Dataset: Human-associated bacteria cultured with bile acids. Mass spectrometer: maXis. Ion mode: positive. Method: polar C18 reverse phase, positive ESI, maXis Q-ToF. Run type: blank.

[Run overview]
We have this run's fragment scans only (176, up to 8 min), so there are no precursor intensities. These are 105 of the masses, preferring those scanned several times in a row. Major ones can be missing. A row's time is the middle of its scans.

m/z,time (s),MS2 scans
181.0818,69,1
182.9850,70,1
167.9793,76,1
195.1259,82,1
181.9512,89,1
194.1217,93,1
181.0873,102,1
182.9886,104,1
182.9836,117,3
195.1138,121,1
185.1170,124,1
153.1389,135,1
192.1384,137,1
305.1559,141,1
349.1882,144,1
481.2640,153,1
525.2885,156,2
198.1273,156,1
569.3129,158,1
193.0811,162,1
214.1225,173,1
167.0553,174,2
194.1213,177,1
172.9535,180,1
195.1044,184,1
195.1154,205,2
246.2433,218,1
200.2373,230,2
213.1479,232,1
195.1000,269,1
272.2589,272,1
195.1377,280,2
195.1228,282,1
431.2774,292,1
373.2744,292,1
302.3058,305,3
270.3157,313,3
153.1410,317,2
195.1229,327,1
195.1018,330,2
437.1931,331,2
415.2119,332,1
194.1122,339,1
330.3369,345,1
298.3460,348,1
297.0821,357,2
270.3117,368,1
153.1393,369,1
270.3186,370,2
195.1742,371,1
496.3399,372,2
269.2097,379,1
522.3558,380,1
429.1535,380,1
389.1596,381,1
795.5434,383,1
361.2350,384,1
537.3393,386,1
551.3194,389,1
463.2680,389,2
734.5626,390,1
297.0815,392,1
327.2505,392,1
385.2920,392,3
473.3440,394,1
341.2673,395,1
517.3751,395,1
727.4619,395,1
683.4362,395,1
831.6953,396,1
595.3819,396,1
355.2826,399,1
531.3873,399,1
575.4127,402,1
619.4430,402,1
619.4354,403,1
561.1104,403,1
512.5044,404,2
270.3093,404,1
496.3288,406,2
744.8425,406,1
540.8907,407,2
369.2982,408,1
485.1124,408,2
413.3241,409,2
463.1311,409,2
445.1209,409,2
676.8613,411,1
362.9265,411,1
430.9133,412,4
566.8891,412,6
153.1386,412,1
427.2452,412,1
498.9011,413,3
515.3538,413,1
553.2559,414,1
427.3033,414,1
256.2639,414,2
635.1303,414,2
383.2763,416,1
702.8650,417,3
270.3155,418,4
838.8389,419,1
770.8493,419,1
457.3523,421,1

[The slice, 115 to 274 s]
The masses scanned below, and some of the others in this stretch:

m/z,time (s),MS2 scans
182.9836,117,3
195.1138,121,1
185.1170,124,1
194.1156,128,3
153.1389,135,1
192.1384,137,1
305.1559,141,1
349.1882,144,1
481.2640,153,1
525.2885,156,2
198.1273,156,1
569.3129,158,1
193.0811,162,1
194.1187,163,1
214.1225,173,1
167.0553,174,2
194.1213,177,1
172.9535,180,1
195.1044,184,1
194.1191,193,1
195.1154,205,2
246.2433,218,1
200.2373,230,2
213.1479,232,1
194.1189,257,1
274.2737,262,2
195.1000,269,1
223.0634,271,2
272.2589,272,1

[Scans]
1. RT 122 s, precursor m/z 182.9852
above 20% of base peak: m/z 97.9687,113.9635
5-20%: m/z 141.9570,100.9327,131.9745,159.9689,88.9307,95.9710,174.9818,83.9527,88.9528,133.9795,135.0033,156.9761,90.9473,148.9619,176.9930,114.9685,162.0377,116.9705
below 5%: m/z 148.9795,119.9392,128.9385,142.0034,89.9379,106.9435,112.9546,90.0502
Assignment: Reads as inorganic or metal-containing ion. (p = 0.80)

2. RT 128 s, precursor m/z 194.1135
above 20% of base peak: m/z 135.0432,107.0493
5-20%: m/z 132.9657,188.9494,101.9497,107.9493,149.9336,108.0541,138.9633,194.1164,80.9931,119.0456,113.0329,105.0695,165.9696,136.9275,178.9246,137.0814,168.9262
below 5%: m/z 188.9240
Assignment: Unassigned.

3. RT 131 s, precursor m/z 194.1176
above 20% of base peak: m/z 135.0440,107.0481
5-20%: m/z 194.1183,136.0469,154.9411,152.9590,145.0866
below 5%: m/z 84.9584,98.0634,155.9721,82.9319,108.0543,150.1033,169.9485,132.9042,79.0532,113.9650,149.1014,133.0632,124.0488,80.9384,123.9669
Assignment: The ion is C11H16NO2+. This scan alone may not settle the call. (p = 0.98).
Chance of each structure:
  (4-carboxyphenyl)methyl-trimethylazanium, C[N+](C)(C)Cc1ccc(C(=O)O)cc1 as [M]+ (13%)
  2-phenyl-2-(trimethylazaniumyl)acetate, C[N+](C)(C)C(C(=O)[O-])c1ccccc1 as [M+H]+ (3%)
  C[N+](C)(C)CC(=O)c1ccc(O)cc1 as [M]+ (in silico) (3%)
  not listed (81%)
Peak assignments:
  107.0481 = C7H7O+ (C4H9NO lost)
  135.0440 = C8H7O2+ (C3H9N lost)
  194.1183 = C11H16NO2+ (precursor)

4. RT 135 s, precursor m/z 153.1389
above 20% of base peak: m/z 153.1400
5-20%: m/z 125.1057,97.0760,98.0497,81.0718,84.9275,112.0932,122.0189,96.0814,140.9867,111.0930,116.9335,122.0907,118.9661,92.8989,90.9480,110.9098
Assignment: Tentative composition C9H17N2+.

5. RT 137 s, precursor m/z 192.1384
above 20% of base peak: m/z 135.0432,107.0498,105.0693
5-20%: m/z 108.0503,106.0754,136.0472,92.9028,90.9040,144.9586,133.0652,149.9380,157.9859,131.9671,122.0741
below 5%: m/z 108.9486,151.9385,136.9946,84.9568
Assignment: Tentative composition C12H18NO+. This scan alone may not settle the call. Much of the strong signal is not assigned to this ion.

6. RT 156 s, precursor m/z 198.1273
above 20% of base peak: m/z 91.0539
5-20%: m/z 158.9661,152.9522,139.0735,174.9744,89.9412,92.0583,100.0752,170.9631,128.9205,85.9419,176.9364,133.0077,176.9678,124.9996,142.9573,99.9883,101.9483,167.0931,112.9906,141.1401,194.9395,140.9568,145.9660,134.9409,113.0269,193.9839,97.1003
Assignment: Tentative composition C14H16N+. (p = 0.87).
Peak assignments:
  91.0539 = C7H7+

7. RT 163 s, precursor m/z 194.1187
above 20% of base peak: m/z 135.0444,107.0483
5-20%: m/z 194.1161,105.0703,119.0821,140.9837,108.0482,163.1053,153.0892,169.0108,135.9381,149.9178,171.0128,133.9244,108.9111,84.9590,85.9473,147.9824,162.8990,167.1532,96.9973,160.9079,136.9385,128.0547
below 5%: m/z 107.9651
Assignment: Tentative composition C11H16NO2+. (p = 0.82).
Peak assignments:
  105.0703 = C8H9+ (C3H7NO2 lost)
  107.0483 = C7H7O+ (C4H9NO lost)
  135.0444 = C8H7O2+ (C3H9N lost)
  194.1161 = C11H16NO2+ (precursor)

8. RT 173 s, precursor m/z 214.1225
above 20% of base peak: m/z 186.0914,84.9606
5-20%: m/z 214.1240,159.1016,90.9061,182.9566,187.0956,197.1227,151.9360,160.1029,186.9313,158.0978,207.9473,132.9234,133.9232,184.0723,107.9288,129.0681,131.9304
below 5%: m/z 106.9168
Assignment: Tentative composition C14H16NO+. (p = 0.81).
Peak assignments:
  186.0914 = C12H12NO+ (C2H4 lost)
  214.1240 = C14H16NO+ (precursor)

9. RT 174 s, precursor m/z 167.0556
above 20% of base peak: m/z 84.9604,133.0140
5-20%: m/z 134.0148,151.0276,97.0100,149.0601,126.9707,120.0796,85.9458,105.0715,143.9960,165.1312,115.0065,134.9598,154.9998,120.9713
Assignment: Tentative composition C5H11O6+. This scan alone may not settle the call. Much of the strong signal is not assigned to this ion.

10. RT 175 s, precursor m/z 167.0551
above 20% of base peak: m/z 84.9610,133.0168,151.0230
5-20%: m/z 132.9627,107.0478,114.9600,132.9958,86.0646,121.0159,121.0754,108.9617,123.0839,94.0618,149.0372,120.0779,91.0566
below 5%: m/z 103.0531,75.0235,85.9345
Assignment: Tentative composition C5H11O6+. Much of the strong signal is not assigned to this ion.

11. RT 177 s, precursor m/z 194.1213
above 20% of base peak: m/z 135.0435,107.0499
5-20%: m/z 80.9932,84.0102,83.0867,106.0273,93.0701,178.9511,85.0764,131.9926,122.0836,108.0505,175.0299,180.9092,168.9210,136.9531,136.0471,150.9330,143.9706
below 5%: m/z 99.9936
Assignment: No annotation.

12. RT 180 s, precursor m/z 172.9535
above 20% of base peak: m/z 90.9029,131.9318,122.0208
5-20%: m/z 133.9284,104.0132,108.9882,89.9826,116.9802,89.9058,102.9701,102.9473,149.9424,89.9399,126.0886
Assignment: Reads as inorganic or metal-containing ion. (p = 0.65)

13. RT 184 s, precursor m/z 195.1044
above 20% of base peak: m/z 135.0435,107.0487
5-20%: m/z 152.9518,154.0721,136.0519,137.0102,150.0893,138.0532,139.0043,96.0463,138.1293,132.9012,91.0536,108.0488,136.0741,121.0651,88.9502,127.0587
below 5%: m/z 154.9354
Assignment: Unassigned.

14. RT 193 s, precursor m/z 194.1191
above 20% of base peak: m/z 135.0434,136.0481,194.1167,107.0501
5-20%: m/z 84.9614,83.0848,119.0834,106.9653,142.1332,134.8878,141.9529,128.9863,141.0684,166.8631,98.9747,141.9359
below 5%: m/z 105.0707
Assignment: By mass alone: 107.0501 C7H7O+.

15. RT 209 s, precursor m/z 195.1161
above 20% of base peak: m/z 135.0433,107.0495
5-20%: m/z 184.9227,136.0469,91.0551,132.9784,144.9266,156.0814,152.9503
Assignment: By mass alone: 91.0551 C7H7+.

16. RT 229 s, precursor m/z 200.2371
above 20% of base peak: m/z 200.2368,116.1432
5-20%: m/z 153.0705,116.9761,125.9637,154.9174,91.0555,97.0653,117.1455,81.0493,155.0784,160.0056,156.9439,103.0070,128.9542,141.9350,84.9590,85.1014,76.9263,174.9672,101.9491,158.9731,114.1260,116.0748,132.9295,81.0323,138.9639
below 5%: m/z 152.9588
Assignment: The ion is C13H30N+.

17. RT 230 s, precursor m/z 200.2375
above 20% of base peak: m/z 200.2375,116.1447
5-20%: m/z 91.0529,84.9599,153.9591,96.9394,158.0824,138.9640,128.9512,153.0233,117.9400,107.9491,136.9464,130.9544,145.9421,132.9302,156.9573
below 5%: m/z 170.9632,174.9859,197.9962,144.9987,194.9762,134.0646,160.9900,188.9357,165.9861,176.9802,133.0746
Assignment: Tentative composition C13H30N+.

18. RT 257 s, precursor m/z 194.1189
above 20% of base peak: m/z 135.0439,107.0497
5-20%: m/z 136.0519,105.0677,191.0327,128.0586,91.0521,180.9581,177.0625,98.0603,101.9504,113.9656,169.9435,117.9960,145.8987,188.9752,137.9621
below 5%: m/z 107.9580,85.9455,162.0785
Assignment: Tentative composition C11H16NO2+. This scan alone may not settle the call. (p = 0.89).
Peak assignments:
  98.0603 = C5H8NO+ (C6H8O lost)
  107.0497 = C7H7O+ (C4H9NO lost)
  135.0439 = C8H7O2+ (C3H9N lost)
  136.0519 = C8H8O2+•

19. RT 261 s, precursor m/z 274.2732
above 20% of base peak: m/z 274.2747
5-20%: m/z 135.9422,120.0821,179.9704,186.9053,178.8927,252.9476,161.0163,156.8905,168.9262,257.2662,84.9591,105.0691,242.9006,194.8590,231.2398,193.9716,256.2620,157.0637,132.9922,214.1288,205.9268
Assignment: The ion is C16H36NO2+. This scan alone may not settle the call.

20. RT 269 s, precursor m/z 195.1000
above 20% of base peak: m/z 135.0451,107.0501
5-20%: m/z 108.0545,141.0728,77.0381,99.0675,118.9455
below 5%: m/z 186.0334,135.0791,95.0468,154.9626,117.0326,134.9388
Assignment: By mass alone: 77.0381 C6H5+.

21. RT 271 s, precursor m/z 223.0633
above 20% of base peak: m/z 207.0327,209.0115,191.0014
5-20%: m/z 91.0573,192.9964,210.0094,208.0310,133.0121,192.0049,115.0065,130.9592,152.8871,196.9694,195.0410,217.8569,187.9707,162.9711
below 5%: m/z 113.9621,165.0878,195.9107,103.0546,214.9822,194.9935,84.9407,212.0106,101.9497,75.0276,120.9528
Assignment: Tentative composition C9H19S3+. This scan alone may not settle the call. Much of the strong signal is not assigned to this ion.

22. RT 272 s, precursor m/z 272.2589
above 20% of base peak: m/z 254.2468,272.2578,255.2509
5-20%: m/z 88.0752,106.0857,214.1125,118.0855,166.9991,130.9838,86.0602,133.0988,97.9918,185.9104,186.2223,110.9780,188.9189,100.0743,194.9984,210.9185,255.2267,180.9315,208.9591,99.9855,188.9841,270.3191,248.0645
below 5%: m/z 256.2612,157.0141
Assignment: Ion C16H34NO2+, likely [M+H]+ of C16H33NO2; structure open. (p = 0.80).
Peak assignments:
  86.0602 = C4H8NO+
  88.0752 = C4H10NO+
  106.0857 = C4H12NO2+
  118.0855 = C5H12NO2+
  186.2223 = C12H28N+ (C4H6O2 lost)
  254.2468 = C16H32NO+ (H2O lost)
  272.2578 = C16H34NO2+ (precursor)

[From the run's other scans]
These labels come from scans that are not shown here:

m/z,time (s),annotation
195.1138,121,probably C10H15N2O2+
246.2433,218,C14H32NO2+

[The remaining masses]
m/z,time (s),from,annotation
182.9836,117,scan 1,probably an inorganic or metal-containing ion
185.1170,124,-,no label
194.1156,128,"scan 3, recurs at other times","probably C11H16NO2+ (perhaps background, or a peak's tail)"
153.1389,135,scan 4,tentatively C9H17N2+
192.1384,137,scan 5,tentatively C12H18NO+ (the spectrum may be mixed)
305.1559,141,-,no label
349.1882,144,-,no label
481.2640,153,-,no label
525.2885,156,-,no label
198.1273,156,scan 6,tentatively C14H16N+
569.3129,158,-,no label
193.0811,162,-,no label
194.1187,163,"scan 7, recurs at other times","tentatively C11H16NO2+ (perhaps background, or a peak's tail)"
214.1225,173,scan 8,tentatively C14H16NO+
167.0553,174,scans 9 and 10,tentatively C5H11O6+ (the spectrum may be mixed)
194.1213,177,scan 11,no label
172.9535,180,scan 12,probably an inorganic or metal-containing ion
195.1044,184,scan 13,no label
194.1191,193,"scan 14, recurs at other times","no label (perhaps background, or a peak's tail)"
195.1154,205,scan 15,no label
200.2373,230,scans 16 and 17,probably C13H30N+
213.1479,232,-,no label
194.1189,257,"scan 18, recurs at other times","tentatively C11H16NO2+ (perhaps background, or a peak's tail)"
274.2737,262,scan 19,probably C16H36NO2+
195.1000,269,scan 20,no label
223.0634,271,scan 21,tentatively C9H19S3+ (the spectrum may be mixed)
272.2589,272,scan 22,probably C16H33NO2 [M+H]+